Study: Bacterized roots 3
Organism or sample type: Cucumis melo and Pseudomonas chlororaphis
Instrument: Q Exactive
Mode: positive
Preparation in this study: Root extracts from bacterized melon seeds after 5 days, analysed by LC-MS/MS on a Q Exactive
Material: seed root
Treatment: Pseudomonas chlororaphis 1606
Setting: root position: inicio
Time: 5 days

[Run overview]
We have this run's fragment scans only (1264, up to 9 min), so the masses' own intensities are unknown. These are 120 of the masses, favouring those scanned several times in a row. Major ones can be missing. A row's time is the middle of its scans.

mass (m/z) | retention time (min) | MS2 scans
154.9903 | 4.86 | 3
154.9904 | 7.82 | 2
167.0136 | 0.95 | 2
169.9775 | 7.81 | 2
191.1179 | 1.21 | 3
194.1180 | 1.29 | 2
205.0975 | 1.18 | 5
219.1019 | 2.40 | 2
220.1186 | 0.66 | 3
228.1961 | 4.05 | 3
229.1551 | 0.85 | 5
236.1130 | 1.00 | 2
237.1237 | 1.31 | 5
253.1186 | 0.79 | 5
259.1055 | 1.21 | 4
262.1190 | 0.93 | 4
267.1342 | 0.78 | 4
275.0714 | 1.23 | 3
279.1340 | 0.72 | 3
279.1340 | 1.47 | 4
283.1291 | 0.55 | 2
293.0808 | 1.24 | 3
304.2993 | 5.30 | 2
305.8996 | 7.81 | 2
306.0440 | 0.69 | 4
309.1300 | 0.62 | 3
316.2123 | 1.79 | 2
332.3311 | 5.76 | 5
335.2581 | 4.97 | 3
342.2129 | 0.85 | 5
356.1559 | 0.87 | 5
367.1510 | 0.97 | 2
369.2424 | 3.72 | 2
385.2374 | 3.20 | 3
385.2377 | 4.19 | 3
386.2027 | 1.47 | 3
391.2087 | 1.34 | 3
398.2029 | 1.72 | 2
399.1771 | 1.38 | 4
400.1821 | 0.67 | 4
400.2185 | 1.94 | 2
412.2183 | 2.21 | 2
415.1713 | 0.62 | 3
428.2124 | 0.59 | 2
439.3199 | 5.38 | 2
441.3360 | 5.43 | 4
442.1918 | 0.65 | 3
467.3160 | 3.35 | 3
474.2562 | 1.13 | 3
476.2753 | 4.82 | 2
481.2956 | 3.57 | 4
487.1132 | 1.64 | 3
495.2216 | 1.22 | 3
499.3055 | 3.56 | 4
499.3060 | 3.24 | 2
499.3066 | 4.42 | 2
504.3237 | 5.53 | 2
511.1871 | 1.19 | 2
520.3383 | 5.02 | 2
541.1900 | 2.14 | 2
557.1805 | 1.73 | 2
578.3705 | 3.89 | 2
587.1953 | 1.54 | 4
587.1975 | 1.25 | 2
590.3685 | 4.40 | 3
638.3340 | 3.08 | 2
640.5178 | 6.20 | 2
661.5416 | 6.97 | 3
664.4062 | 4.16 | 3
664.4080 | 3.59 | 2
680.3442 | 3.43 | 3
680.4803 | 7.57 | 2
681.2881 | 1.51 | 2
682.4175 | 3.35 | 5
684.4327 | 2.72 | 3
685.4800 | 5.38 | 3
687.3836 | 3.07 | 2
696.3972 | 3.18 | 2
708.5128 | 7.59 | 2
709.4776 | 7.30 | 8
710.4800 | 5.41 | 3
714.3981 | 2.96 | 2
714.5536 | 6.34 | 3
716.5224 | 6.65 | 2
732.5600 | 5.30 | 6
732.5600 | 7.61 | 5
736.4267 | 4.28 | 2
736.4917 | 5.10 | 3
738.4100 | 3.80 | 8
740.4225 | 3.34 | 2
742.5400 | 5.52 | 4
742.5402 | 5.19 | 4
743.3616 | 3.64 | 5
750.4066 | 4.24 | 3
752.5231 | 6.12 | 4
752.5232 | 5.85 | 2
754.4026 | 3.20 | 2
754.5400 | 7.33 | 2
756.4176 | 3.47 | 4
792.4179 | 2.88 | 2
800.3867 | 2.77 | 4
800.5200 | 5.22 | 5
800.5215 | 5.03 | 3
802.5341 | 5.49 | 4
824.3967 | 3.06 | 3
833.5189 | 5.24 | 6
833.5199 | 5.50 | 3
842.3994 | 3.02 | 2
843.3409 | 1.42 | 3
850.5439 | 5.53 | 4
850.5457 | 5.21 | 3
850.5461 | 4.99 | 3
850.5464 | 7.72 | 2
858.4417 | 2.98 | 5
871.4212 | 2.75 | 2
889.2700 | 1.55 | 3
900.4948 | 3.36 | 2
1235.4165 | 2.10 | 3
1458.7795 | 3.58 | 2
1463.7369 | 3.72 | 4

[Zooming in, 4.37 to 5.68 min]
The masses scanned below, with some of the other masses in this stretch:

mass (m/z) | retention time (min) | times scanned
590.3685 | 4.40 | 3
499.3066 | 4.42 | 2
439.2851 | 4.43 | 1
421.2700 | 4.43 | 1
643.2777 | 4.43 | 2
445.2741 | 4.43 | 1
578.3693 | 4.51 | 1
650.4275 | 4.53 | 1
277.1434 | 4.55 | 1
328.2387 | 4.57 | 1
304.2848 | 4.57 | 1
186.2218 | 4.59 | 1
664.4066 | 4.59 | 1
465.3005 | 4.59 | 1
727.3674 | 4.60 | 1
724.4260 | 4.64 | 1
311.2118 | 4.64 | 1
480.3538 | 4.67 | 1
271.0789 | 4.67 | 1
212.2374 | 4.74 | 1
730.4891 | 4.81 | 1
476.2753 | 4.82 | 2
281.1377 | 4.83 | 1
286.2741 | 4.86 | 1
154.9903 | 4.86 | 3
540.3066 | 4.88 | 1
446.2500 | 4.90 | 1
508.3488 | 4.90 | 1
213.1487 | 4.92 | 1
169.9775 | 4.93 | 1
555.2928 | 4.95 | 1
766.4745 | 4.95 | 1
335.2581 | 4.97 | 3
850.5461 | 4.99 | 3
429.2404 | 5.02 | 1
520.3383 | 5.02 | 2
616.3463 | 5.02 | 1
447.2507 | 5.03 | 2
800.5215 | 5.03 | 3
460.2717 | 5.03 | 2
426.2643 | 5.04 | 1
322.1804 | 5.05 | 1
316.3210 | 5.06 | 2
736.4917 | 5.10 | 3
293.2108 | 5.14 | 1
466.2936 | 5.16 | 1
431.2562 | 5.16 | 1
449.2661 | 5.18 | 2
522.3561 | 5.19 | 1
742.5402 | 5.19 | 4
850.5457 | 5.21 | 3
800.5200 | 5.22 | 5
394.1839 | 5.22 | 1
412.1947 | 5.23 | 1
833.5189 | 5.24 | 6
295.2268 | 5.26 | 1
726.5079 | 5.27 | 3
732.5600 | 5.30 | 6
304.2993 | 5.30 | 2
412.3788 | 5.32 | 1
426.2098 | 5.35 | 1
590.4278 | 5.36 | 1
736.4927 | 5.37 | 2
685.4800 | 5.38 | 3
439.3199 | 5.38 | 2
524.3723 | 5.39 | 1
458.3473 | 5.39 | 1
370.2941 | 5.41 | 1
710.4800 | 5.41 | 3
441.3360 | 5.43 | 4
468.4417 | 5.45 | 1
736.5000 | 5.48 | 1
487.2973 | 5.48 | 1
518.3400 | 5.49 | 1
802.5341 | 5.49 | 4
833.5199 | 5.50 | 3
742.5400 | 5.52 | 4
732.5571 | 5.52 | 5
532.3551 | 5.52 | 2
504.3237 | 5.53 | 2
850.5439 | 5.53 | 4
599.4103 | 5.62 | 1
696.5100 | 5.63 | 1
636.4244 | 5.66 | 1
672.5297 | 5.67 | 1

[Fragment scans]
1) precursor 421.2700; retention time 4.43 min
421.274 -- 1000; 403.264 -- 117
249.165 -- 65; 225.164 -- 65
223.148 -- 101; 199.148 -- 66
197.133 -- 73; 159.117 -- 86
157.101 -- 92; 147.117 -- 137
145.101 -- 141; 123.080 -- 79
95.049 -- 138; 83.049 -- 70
Small ions: 159.117 C12H15+, 157.101 C12H13+, 147.117 C11H15+, 145.101 C11H13+, 123.080 C8H11O+, 95.049 C6H7O+, 83.049 C5H7O+.

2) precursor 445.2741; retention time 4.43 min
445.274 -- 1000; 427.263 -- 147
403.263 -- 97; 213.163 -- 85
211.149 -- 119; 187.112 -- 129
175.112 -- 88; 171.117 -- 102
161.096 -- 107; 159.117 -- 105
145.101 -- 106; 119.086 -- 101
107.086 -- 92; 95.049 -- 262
Ion formula probably C30H37O3+. This ion alone may not settle the call.
Peak assignments:
  m/z 95.049 C6H7O+
  m/z 107.086 C8H11+
  m/z 119.086 C9H11+
  m/z 145.101 C11H13+
  m/z 159.117 C12H15+
  m/z 161.096 C11H13O+
  m/z 171.117 C13H15+
  m/z 175.112 C12H15O+
  m/z 187.112 C13H15O+
  m/z 211.149 C16H19+
  m/z 213.163 C16H21+
  m/z 403.263 C28H35O2+
  m/z 427.263 C30H35O2+
  m/z 445.274 precursor

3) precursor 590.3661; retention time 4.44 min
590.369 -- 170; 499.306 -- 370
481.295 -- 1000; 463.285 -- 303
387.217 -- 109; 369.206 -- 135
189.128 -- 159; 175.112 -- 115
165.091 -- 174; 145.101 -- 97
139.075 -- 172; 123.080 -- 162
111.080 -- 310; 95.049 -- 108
[M+NH4]+ of C33H48O8; best candidate, uncertain: CCC(=O)OC(C)(C)C=CC(=O)C(C)(O)C1C(O)CC2(C)C3CC=C4C(CC(O)C(=O)C4(C)C)C3(C)C(=O)CC12C.
Candidates for C33H48O8 [M+NH4]+, with the chance of each:
  CCC(=O)OC(C)(C)C=CC(=O)C(C)(O)C1C(O)CC2(C)C3CC=C4C(CC(O)C(=O)C4(C)C)C3(C)C(=O)CC12C: 0.62
  not listed: 0.38
Peak assignments:
  m/z 95.049 C6H7O+
  m/z 111.080 C7H11O+
  m/z 123.080 C8H11O+
  m/z 139.075 C8H11O2+
  m/z 145.101 C11H13+
  m/z 165.091 C10H13O2+
  m/z 175.112 C12H15O+
  m/z 189.128 C13H17O+
  m/z 369.206 C23H29O4+
  m/z 387.217 C23H31O5+
  m/z 463.285 C30H39O4+
  m/z 481.295 C30H41O5+
  m/z 499.306 C30H43O6+
  m/z 590.369 precursor

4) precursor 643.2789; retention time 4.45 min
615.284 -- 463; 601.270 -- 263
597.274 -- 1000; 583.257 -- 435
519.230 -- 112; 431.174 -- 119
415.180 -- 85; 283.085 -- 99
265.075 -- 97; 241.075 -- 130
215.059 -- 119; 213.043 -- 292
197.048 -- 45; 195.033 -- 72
Neutral losses: CO to 615.284, C2H2O to 601.270, CH2O2 to 597.274, C2H4O2 to 583.257.

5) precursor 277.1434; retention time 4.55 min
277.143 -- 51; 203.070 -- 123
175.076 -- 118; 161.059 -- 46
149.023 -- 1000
Likely formula C16H20O4 ([M+H]+, ion C16H21O4+).
Peak assignments:
  m/z 149.023 C8H5O3+
  m/z 161.059 C10H9O2+
  m/z 175.076 C11H11O2+
  m/z 203.070 C12H11O3+
  m/z 277.143 precursor

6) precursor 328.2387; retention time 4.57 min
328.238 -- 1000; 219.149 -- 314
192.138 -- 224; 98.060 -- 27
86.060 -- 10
Composition C20H30N3O+; not identified further. This ion alone may not settle the call.
Peak assignments:
  m/z 98.060 C5H8NO+
  m/z 192.138 C12H18NO+
  m/z 219.149 C13H19N2O+
  m/z 328.238 precursor

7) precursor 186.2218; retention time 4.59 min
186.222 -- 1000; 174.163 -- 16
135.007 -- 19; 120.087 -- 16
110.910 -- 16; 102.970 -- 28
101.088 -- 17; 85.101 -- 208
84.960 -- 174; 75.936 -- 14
Composition C12H28N+; not identified further.
Peak assignments:
  m/z 85.101 C6H13+
  m/z 186.222 precursor

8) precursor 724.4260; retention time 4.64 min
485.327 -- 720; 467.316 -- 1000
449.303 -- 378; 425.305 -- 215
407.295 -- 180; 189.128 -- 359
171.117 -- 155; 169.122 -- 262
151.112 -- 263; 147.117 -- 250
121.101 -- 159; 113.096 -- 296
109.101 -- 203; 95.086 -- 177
Likely formula C38H58O12 ([M+NH4]+, ion C38H62NO12+).
Peak assignments:
  m/z 95.086 C7H11+
  m/z 109.101 C8H13+
  m/z 113.096 C7H13O+
  m/z 121.101 C9H13+
  m/z 147.117 C11H15+
  m/z 151.112 C10H15O+
  m/z 169.122 C10H17O2+
  m/z 171.117 C13H15+
  m/z 189.128 C13H17O+
  m/z 407.295 C28H39O2+
  m/z 425.305 C28H41O3+
  m/z 467.316 C30H43O4+
  m/z 485.327 C30H45O5+

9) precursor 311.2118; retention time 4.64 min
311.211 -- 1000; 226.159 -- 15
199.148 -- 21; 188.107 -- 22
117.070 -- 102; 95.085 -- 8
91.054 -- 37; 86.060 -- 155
Composition C20H27N2O+; not identified further.
Peak assignments:
  m/z 86.060 C4H8NO+
  m/z 91.054 C7H7+
  m/z 95.085 C7H11+
  m/z 117.070 C9H9+
  m/z 188.107 C12H14NO+
  m/z 199.148 C15H19+
  m/z 226.159 C16H20N+
  m/z 311.211 precursor

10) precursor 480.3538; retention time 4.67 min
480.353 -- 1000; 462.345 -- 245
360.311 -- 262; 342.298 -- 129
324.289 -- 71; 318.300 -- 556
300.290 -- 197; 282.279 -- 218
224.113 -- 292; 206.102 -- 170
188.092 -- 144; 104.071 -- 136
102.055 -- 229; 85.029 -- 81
Precursor ion composition C24H50NO8+; no structure assigned.
Peak assignments:
  m/z 85.029 C4H5O2+
  m/z 102.055 C4H8NO2+
  m/z 104.071 C4H10NO2+
  m/z 188.092 C8H14NO4+
  m/z 206.102 C8H16NO5+
  m/z 224.113 C8H18NO6+
  m/z 282.279 C18H36NO+
  m/z 300.290 C18H38NO2+
  m/z 318.300 C18H40NO3+
  m/z 360.311 C20H42NO4+
  m/z 480.353 precursor

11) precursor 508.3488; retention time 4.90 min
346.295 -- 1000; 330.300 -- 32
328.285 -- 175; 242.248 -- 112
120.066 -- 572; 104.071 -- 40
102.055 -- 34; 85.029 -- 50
Best formula C25H49NO9 as [M+H]+; not identified further.
Peak assignments:
  m/z 85.029 C4H5O2+
  m/z 120.066 C4H10NO3+
  m/z 242.248 C15H32NO+
  m/z 328.285 C19H38NO3+
  m/z 346.295 C19H40NO4+

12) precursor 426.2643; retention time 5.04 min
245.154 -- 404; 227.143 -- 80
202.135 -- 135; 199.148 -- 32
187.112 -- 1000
Composition C26H36NO4+; not identified further.
Peak assignments:
  m/z 187.112 C13H15O+
  m/z 202.135 C14H18O+•
  m/z 227.143 C16H19O+
  m/z 245.154 C16H21O2+

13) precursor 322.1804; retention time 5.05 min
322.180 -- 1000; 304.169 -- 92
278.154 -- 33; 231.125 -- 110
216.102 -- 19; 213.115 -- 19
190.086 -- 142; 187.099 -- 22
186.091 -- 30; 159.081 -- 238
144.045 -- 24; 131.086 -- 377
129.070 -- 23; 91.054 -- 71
Likely formula C21H23NO2 ([M+H]+, ion C21H24NO2+).
Peak assignments:
  m/z 91.054 C7H7+
  m/z 129.070 C10H9+
  m/z 131.086 C10H11+
  m/z 144.045 C9H6NO+
  m/z 159.081 C11H11O+
  m/z 186.091 C12H12NO+
  m/z 190.086 C11H12NO2+
  m/z 216.102 C13H14NO2+
  m/z 231.125 C14H17NO2+•
  m/z 278.154 C19H20NO+
  m/z 304.169 C21H22NO+
  m/z 322.180 precursor

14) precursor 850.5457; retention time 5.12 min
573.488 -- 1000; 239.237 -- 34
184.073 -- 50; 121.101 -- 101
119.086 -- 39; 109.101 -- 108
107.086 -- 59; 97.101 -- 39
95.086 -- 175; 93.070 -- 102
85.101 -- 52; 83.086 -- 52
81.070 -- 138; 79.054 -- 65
Lipid: PI 34:3 (C43H77O13P, [M+NH4]+).
Peak assignments:
  m/z 79.054 C6H7+
  m/z 81.070 C6H9+
  m/z 83.086 C6H11+
  m/z 85.101 C6H13+
  m/z 93.070 C7H9+
  m/z 95.086 C7H11+
  m/z 107.086 C8H11+
  m/z 109.101 C8H13+
  m/z 121.101 C9H13+
  m/z 573.488 C37H65O4+

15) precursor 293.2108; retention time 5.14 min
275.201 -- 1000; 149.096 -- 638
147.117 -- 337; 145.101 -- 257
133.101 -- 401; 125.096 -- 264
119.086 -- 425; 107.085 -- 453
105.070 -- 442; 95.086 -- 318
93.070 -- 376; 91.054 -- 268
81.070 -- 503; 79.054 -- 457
Tentatively the lipid FA 18:4;O (C18H28O3, [M+H]+).
Peak assignments:
  m/z 79.054 C6H7+
  m/z 81.070 C6H9+
  m/z 91.054 C7H7+
  m/z 93.070 C7H9+
  m/z 95.086 C7H11+
  m/z 105.070 C8H9+
  m/z 107.085 C8H11+
  m/z 119.086 C9H11+
  m/z 125.096 C8H13O+
  m/z 133.101 C10H13+
  m/z 145.101 C11H13+
  m/z 147.117 C11H15+
  m/z 149.096 C10H13O+
  m/z 275.201 C18H27O2+

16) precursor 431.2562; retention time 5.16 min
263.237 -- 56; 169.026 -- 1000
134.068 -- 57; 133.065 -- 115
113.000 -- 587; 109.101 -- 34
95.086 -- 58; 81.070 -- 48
Composition C22H40O6P+; not identified further. This ion alone may not settle the call.
Peak assignments:
  m/z 81.070 C6H9+
  m/z 95.086 C7H11+
  m/z 113.000 CH6O4P+
  m/z 133.065 C9H9O+
  m/z 169.026 C4H10O5P+
  m/z 263.237 C18H31O+

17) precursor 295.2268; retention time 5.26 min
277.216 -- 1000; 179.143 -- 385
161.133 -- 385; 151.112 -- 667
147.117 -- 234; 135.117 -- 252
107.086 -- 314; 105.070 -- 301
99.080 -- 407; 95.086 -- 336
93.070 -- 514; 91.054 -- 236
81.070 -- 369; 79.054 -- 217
Composition C18H31O3+; not identified further.
Peak assignments:
  m/z 79.054 C6H7+
  m/z 81.070 C6H9+
  m/z 91.054 C7H7+
  m/z 93.070 C7H9+
  m/z 95.086 C7H11+
  m/z 99.080 C6H11O+
  m/z 105.070 C8H9+
  m/z 107.086 C8H11+
  m/z 135.117 C10H15+
  m/z 147.117 C11H15+
  m/z 151.112 C10H15O+
  m/z 161.133 C12H17+
  m/z 179.143 C12H19O+
  m/z 277.216 C18H29O2+

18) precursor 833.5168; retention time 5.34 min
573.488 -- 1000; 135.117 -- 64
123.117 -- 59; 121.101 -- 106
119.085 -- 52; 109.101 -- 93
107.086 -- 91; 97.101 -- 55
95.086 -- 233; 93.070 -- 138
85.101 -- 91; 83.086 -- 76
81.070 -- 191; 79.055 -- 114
This mass peaks at the same time as that of scan 14, and together they fit one molecule, C43H77O13P, as [M+NH4]+ there and [M+H]+ here. Tentatively the lipid PI 34:3 (C43H77O13P, [M+H]+).
Peak assignments:
  m/z 79.055 C6H7+
  m/z 81.070 C6H9+
  m/z 83.086 C6H11+
  m/z 85.101 C6H13+
  m/z 93.070 C7H9+
  m/z 95.086 C7H11+
  m/z 97.101 C7H13+
  m/z 107.086 C8H11+
  m/z 109.101 C8H13+
  m/z 119.085 C9H11+
  m/z 121.101 C9H13+
  m/z 123.117 C9H15+
  m/z 135.117 C10H15+
  m/z 573.488 C37H65O4+

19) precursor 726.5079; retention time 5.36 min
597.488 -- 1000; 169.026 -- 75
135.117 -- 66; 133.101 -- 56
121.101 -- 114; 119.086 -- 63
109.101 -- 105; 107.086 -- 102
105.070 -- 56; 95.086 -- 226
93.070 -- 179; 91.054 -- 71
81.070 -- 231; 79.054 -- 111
Tentatively CCC=CCC=CCC=CCCCCCCCC(=O)OC(COC(=O)CCCCCCCC=CCC=CCCCCC)COP(=O)(O)OC or a related isomer (C40H69O8P, [M+NH4]+).
Peak assignments:
  m/z 79.054 C6H7+
  m/z 81.070 C6H9+
  m/z 91.054 C7H7+
  m/z 93.070 C7H9+
  m/z 95.086 C7H11+
  m/z 105.070 C8H9+
  m/z 107.086 C8H11+
  m/z 109.101 C8H13+
  m/z 119.086 C9H11+
  m/z 121.101 C9H13+
  m/z 133.101 C10H13+
  m/z 135.117 C10H15+
  m/z 169.026 C4H10O5P+

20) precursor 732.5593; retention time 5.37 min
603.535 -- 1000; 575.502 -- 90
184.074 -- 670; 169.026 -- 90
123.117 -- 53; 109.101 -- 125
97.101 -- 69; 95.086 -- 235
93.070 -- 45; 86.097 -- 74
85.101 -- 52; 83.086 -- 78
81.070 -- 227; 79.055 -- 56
Candidate ion formulas, none certain: C47H74NO5+, score 0.08. Small ions: 123.117 C9H15+, 109.101 C8H13+, 97.101 C7H13+, 95.086 C7H11+, 86.097 C5H12N+, 85.101 C6H13+, 83.086 C6H11+, 81.070 C6H9+, 79.055 C6H7+.

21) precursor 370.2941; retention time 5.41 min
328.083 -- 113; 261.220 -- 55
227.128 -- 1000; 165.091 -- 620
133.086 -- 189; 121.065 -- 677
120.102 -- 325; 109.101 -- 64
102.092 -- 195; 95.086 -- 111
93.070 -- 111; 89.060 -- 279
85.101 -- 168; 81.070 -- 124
Composition C21H40NO4+; not identified further. Likely class: Phenol ethers.
Peak assignments:
  m/z 81.070 C6H9+
  m/z 85.101 C6H13+
  m/z 93.070 C7H9+
  m/z 95.086 C7H11+
  m/z 109.101 C8H13+
  m/z 121.065 C8H9O+
  m/z 165.091 C10H13O2+
  m/z 227.128 C12H19O4+

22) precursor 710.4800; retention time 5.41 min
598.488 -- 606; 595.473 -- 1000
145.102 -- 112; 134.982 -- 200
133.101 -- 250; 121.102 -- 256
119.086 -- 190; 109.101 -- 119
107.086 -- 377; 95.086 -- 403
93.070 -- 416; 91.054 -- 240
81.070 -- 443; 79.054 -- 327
Ion formula probably C39H69NO8P+. This scan alone may not settle the call.
Peak assignments:
  m/z 79.054 C6H7+
  m/z 81.070 C6H9+
  m/z 91.054 C7H7+
  m/z 93.070 C7H9+
  m/z 95.086 C7H11+
  m/z 107.086 C8H11+
  m/z 109.101 C8H13+
  m/z 119.086 C9H11+
  m/z 121.102 C9H13+
  m/z 133.101 C10H13+
  m/z 145.102 C11H13+
  m/z 595.473 C35H66NO4P+•

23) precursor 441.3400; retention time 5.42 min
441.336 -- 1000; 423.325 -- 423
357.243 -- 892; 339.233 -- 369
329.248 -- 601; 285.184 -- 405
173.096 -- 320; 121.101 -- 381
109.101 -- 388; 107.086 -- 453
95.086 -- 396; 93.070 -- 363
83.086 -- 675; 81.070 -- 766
Small ions: 121.101 C9H13+, 109.101 C8H13+, 107.086 C8H11+, 95.086 C7H11+, 93.070 C7H9+, 83.086 C6H11+, 81.070 C6H9+.

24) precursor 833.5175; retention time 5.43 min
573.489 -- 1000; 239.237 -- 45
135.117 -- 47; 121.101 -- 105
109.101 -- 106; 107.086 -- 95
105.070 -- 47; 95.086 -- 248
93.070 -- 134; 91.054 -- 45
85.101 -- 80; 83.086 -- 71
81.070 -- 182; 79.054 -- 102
Tentatively the lipid PI 34:3 (C43H77O13P, [M+H]+).
Peak assignments:
  m/z 79.054 C6H7+
  m/z 81.070 C6H9+
  m/z 83.086 C6H11+
  m/z 85.101 C6H13+
  m/z 91.054 C7H7+
  m/z 93.070 C7H9+
  m/z 95.086 C7H11+
  m/z 105.070 C8H9+
  m/z 107.086 C8H11+
  m/z 109.101 C8H13+
  m/z 121.101 C9H13+
  m/z 135.117 C10H15+
  m/z 239.237 C16H31O+
  m/z 573.489 C37H65O4+

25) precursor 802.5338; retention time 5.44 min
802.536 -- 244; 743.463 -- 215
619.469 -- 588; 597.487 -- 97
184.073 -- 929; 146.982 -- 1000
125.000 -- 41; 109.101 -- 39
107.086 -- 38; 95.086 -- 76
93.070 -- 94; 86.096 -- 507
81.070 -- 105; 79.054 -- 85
Composition C44H78NNaO8P+; not identified further. Likely class: Glycerophospholipids.
Peak assignments:
  m/z 79.054 C6H7+
  m/z 81.070 C6H9+
  m/z 86.096 C5H12N+
  m/z 93.070 C7H9+
  m/z 95.086 C7H11+
  m/z 146.982 C2H5NaO4P+
  m/z 743.463 C41H69NaO8P+
  m/z 802.536 precursor

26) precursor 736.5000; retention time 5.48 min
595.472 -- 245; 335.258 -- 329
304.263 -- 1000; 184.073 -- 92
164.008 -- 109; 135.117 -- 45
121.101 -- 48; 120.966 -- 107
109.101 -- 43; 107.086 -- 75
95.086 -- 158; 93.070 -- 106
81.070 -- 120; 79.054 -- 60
Candidate ion formulas, none certain: C41H70NO10+, score 0.73. If C41H70NO10+: assigned ions: 595.472 C39H63O4+, 335.258 C21H35O3+, 304.263 C20H34NO+, 135.117 C10H15+, 121.101 C9H13+, 109.101 C8H13+, 107.086 C8H11+, 95.086 C7H11+, 93.070 C7H9+, 81.070 C6H9+, 79.054 C6H7+.

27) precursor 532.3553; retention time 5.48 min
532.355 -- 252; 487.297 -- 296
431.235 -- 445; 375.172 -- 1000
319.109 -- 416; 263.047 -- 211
Candidate ion formulas, none certain: C31H51NO4P+, score 0.39. Neutral losses: C2H7N to 487.297.

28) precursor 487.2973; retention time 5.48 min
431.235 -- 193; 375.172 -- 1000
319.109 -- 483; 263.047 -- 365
[M+H]+ of C29H43O4P; best candidate, uncertain: CC(C)(C)c1cc2c(c(C(C)(C)C)c1)OP(=O)(O)Oc1c(cc(C(C)(C)C)cc1C(C)(C)C)C2. Likely class: Organic phosphoric acids and derivatives.
Candidates for C29H43O4P [M+H]+, with the chance of each:
  CC(C)(C)c1cc2c(c(C(C)(C)C)c1)OP(=O)(O)Oc1c(cc(C(C)(C)C)cc1C(C)(C)C)C2: 0.54
  CC(C)(C)c1ccc2c(C(C)(C)C)c1Cc1c(C(C)(C)C)ccc(c1C(C)(C)C)OP(=O)(O)O2: 0.04
  COP1(=O)Oc2c(cc(C(C)(C)C)cc2C(C)(C)C)-c2cc(C(C)(C)C)cc(C(C)(C)C)c2O1: 0.04
  CC(C)(C)c1cc2c(c(C(C)(C)C)c1)Cc1c(cc(C(C)(C)C)cc1C(C)(C)C)OP(=O)(O)O2: 0.04
  not listed: 0.34
Peak assignments:
  m/z 263.047 C13H12O4P+
  m/z 319.109 C17H20O4P+
  m/z 375.172 C21H28O4P+
  m/z 431.235 C25H36O4P+

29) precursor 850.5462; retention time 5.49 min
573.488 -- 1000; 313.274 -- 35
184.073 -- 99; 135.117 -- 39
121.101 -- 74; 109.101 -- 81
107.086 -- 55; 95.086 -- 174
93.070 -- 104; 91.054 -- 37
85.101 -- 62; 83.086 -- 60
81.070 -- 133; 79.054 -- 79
Elutes with scan 24, and together they fit one molecule, C43H77O13P, as [M+H]+ there and [M+NH4]+ here. Fragments are those of a phosphatidylinositol. Mass fits PI 34:3, C43H77O13P, as [M+NH4]+.
Peak assignments:
  m/z 79.054 C6H7+
  m/z 81.070 C6H9+
  m/z 83.086 C6H11+
  m/z 85.101 C6H13+
  m/z 93.070 C7H9+
  m/z 95.086 C7H11+
  m/z 107.086 C8H11+
  m/z 109.101 C8H13+
  m/z 121.101 C9H13+
  m/z 573.488 C37H65O4+

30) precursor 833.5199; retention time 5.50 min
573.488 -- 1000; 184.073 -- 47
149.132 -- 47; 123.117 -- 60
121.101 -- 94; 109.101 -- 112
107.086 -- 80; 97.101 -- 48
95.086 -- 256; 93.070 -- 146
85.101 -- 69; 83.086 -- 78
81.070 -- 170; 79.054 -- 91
Comes out with scan 29, and the two masses fit one molecule, C43H77O13P, as [M+NH4]+ there and [M+H]+ here. Tentatively the lipid PI 34:3 (C43H77O13P, [M+H]+).
Peak assignments:
  m/z 79.054 C6H7+
  m/z 81.070 C6H9+
  m/z 83.086 C6H11+
  m/z 85.101 C6H13+
  m/z 93.070 C7H9+
  m/z 95.086 C7H11+
  m/z 97.101 C7H13+
  m/z 107.086 C8H11+
  m/z 109.101 C8H13+
  m/z 121.101 C9H13+
  m/z 123.117 C9H15+
  m/z 149.132 C11H17+
  m/z 573.488 C37H65O4+

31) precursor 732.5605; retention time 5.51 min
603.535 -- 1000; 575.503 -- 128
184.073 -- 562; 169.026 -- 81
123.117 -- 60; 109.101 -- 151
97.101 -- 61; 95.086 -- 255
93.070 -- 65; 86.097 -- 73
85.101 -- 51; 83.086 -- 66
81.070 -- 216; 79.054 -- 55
Small ions: 123.117 C9H15+, 109.101 C8H13+, 97.101 C7H13+, 95.086 C7H11+, 93.070 C7H9+, 86.097 C5H12N+, 85.101 C6H13+, 83.086 C6H11+, 81.070 C6H9+, 79.054 C6H7+.

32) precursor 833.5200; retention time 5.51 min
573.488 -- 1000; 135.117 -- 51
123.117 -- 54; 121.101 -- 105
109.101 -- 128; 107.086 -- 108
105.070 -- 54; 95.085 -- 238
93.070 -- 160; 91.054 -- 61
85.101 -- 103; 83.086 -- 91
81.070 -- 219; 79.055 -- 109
Comes out with scan 29, and together they fit one molecule, C43H77O13P, as [M+NH4]+ there and [M+H]+ here. Tentatively the lipid PI 34:3 (C43H77O13P, [M+H]+).
Peak assignments:
  m/z 79.055 C6H7+
  m/z 81.070 C6H9+
  m/z 83.086 C6H11+
  m/z 85.101 C6H13+
  m/z 91.054 C7H7+
  m/z 93.070 C7H9+
  m/z 95.085 C7H11+
  m/z 105.070 C8H9+
  m/z 107.086 C8H11+
  m/z 109.101 C8H13+
  m/z 121.101 C9H13+
  m/z 123.117 C9H15+
  m/z 135.117 C10H15+
  m/z 573.488 C37H65O4+

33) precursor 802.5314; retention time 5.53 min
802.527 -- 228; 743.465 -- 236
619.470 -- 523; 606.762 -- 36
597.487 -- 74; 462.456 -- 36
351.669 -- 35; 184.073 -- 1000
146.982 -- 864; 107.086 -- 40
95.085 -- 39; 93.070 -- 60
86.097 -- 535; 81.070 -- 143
Small ions: 93.070 C7H9+, 86.097 C5H12N+, 81.070 C6H9+.

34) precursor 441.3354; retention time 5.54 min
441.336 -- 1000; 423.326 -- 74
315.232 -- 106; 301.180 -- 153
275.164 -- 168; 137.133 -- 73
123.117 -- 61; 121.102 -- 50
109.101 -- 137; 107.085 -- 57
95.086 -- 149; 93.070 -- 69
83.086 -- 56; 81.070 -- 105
Composition C29H45O3+; not identified further. This ion alone may not settle the call.
Peak assignments:
  m/z 81.070 C6H9+
  m/z 83.086 C6H11+
  m/z 93.070 C7H9+
  m/z 95.086 C7H11+
  m/z 107.085 C8H11+
  m/z 109.101 C8H13+
  m/z 121.102 C9H13+
  m/z 123.117 C9H15+
  m/z 137.133 C10H17+
  m/z 275.164 C17H23O3+
  m/z 301.180 C19H25O3+
  m/z 315.232 C21H31O2+
  m/z 423.326 C29H43O2+
  m/z 441.336 precursor

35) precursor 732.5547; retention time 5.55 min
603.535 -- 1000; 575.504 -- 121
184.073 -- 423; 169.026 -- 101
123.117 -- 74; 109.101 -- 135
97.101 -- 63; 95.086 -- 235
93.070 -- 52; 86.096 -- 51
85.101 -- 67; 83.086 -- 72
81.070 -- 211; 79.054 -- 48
Composition C40H79NO8P+; not identified further. This scan alone may not settle the call.
Peak assignments:
  m/z 79.054 C6H7+
  m/z 81.070 C6H9+
  m/z 83.086 C6H11+
  m/z 85.101 C6H13+
  m/z 93.070 C7H9+
  m/z 95.086 C7H11+
  m/z 97.101 C7H13+
  m/z 109.101 C8H13+
  m/z 123.117 C9H15+
  m/z 169.026 C4H10O5P+
  m/z 184.073 C5H15NO4P+
  m/z 575.504 C37H67O4+
  m/z 603.535 C39H71O4+

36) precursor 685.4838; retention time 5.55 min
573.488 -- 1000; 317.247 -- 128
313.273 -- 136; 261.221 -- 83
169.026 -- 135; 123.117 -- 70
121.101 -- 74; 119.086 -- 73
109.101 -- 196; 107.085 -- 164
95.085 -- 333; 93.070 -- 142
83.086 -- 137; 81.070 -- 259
Tentatively CCC=CCC=CCC=CCCCCCCCC(=O)OC(COC(=O)CCCCCCCCCCCCCCC)COP(=O)(O)OC or a related isomer (C38H69O8P, [M+H]+).
Peak assignments:
  m/z 81.070 C6H9+
  m/z 83.086 C6H11+
  m/z 93.070 C7H9+
  m/z 95.085 C7H11+
  m/z 107.085 C8H11+
  m/z 109.101 C8H13+
  m/z 119.086 C9H11+
  m/z 121.101 C9H13+
  m/z 123.117 C9H15+
  m/z 169.026 C4H10O5P+
  m/z 261.221 C18H29O+
  m/z 313.273 C19H37O3+
  m/z 317.247 C21H33O2+
  m/z 573.488 C37H65O4+

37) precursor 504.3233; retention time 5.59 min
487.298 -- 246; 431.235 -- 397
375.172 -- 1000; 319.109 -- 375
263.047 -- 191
Elutes with scan 28, and together they fit one molecule, C29H43O4P, as [M+H]+ there and [M+NH4]+ here. [M+NH4]+ of C29H43O4P; best candidate, uncertain: CC(C)(C)c1cc2c(c(C(C)(C)C)c1)OP(=O)(O)Oc1c(cc(C(C)(C)C)cc1C(C)(C)C)C2.
Candidates for C29H43O4P [M+NH4]+, with the chance of each:
  CC(C)(C)c1cc2c(c(C(C)(C)C)c1)OP(=O)(O)Oc1c(cc(C(C)(C)C)cc1C(C)(C)C)C2: 0.63
  not listed: 0.37
Peak assignments:
  m/z 263.047 C13H12O4P+
  m/z 319.109 C17H20O4P+
  m/z 375.172 C21H28O4P+
  m/z 431.235 C25H36O4P+
  m/z 487.298 C29H44O4P+

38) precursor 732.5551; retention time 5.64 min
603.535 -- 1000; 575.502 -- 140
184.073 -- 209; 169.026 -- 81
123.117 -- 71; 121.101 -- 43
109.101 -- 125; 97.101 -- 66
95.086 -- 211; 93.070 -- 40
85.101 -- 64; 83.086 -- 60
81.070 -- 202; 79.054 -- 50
Composition C40H79NO8P+; not identified further. This scan alone may not settle the call.
Peak assignments:
  m/z 79.054 C6H7+
  m/z 81.070 C6H9+
  m/z 83.086 C6H11+
  m/z 85.101 C6H13+
  m/z 95.086 C7H11+
  m/z 97.101 C7H13+
  m/z 109.101 C8H13+
  m/z 121.101 C9H13+
  m/z 123.117 C9H15+
  m/z 169.026 C4H10O5P+
  m/z 184.073 C5H15NO4P+
  m/z 575.502 C37H67O4+
  m/z 603.535 C39H71O4+

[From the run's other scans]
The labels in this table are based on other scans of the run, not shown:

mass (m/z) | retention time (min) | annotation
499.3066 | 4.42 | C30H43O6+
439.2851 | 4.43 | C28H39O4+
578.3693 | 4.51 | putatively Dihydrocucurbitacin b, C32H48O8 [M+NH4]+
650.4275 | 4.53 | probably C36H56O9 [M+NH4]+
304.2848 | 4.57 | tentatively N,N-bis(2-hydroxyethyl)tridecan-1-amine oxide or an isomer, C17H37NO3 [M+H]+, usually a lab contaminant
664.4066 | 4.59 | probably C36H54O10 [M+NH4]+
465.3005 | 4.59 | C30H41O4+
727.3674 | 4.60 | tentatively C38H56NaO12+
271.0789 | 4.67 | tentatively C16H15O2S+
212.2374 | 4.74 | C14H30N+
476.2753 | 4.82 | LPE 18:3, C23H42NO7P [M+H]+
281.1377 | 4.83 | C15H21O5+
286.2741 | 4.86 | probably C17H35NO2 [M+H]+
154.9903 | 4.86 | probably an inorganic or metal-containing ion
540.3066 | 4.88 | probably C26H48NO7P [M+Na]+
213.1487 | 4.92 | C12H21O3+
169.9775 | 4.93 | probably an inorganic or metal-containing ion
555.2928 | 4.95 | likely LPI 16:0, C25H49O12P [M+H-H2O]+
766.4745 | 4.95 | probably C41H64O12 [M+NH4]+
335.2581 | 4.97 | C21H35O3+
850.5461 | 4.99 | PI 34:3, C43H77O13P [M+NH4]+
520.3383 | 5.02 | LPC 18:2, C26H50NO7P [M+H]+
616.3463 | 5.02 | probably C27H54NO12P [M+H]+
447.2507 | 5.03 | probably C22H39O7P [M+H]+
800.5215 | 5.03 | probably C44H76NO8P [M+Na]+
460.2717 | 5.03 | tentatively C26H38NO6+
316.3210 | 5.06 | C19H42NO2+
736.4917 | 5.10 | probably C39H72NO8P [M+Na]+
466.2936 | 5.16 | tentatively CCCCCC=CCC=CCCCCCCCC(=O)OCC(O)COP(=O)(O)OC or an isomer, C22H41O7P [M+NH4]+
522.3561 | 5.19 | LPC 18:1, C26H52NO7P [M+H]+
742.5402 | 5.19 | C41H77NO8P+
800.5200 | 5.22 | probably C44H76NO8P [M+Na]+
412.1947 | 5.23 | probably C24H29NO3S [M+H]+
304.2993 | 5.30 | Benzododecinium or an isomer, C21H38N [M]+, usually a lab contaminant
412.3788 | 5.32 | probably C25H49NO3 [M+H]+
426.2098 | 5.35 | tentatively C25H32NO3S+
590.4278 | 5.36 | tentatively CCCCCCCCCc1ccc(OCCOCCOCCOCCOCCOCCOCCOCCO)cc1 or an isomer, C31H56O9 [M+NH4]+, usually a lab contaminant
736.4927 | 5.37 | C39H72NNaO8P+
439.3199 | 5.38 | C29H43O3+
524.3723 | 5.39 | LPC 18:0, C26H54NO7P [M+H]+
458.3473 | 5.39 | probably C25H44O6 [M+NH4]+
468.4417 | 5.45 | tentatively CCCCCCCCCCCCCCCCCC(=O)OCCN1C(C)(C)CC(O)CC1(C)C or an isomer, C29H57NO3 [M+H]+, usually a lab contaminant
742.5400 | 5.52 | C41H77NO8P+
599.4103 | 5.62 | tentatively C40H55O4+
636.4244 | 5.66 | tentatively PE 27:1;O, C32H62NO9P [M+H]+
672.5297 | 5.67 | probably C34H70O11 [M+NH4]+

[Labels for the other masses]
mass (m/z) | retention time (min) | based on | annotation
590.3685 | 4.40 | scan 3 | tentatively CCC(=O)OC(C)(C)C=CC(=O)C(C)(O)C1C(O)CC2(C)C3CC=C4C(CC(O)C(=O)C4(C)C)C3(C)C(=O)CC12C, C33H48O8 [M+NH4]+
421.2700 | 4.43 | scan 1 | unknown
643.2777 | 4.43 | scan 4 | unknown
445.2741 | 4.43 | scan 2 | tentatively C30H37O3+
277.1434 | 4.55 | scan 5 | probably C16H20O4 [M+H]+
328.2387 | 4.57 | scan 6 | probably C20H30N3O+
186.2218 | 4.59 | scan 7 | C12H28N+
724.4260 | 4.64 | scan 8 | probably C38H58O12 [M+NH4]+
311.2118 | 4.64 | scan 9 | C20H27N2O+
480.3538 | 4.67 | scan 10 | C24H50NO8+
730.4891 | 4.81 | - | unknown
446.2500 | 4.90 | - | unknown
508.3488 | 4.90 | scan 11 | probably C25H49NO9 [M+H]+
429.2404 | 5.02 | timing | probably [M+H-H2O]+ of the molecule that gives 447.2507 (C22H39O7P)
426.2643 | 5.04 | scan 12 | C26H36NO4+
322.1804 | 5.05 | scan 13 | probably C21H23NO2 [M+H]+
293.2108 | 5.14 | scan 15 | tentatively FA 18:4;O, C18H28O3 [M+H]+
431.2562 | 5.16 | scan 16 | probably C22H40O6P+
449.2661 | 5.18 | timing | probably [M+H]+ of the molecule that gives 466.2936 (tentatively CCCCCC=CCC=CCCCCCCCC(=O)OCC(O)COP(=O)(O)OC or an isomer)
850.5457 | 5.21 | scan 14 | PI 34:3, C43H77O13P [M+NH4]+
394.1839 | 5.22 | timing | probably [M+H-H2O]+ of the molecule that gives 412.1947 (C24H29NO3S)
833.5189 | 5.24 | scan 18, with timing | probably [M+H]+ of the molecule that gives 850.5457 (PI 34:3)
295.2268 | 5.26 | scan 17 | C18H31O3+
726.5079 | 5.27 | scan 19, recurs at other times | tentatively CCC=CCC=CCC=CCCCCCCCC(=O)OC(COC(=O)CCCCCCCC=CCC=CCCCCC)COP(=O)(O)OC or an isomer, C40H69O8P [M+NH4]+ (perhaps background, or a peak's tail)
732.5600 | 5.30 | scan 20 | unknown
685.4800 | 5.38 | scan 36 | tentatively CCC=CCC=CCC=CCCCCCCCC(=O)OC(COC(=O)CCCCCCCCCCCCCCC)COP(=O)(O)OC or an isomer, C38H69O8P [M+H]+
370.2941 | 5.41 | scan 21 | C21H40NO4+
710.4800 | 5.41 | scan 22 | tentatively C39H69NO8P+
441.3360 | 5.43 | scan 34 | probably C29H45O3+
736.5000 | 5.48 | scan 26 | unknown
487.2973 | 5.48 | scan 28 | tentatively CC(C)(C)c1cc2c(c(C(C)(C)C)c1)OP(=O)(O)Oc1c(cc(C(C)(C)C)cc1C(C)(C)C)C2, C29H43O4P [M+H]+, usually a lab contaminant
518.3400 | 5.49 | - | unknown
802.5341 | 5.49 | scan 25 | C44H78NNaO8P+
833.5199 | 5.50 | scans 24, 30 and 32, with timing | probably [M+H]+ of the molecule that gives 850.5439 (PI 34:3)
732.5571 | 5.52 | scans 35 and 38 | probably C40H79NO8P+
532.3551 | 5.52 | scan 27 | unknown
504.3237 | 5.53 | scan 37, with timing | probably [M+NH4]+ of the molecule that gives 487.2973 (C29H43O4P), usually a lab contaminant
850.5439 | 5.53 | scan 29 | PI 34:3, C43H77O13P [M+NH4]+
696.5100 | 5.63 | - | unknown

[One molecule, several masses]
- At 5.03 min, 2 masses probably come from one molecule, C22H39O7P: 447.2507 [M+H]+ and 429.2404 [M+H-H2O]+.
- At 5.16 min, 2 masses probably come from one molecule, tentatively CCCCCC=CCC=CCCCCCCCC(=O)OCC(O)COP(=O)(O)OC or an isomer (C22H41O7P): 466.2936 [M+NH4]+ and 449.2661 [M+H]+.
- At 5.21 min, 2 masses probably come from one molecule, PI 34:3 (C43H77O13P): 850.5457 [M+NH4]+ and 833.5189 [M+H]+.
- At 5.23 min, 2 masses probably come from one molecule, C24H29NO3S: 412.1947 [M+H]+ and 394.1839 [M+H-H2O]+.
- At 5.48 min, 2 masses probably come from one molecule, tentatively CC(C)(C)c1cc2c(c(C(C)(C)C)c1)OP(=O)(O)Oc1c(cc(C(C)(C)C)cc1C(C)(C)C)C2 (C29H43O4P), usually a lab contaminant: 487.2973 [M+H]+ and 504.3237 [M+NH4]+.
- At 5.53 min, 2 masses probably come from one molecule, PI 34:3 (C43H77O13P): 850.5439 [M+NH4]+ and 833.5199 [M+H]+.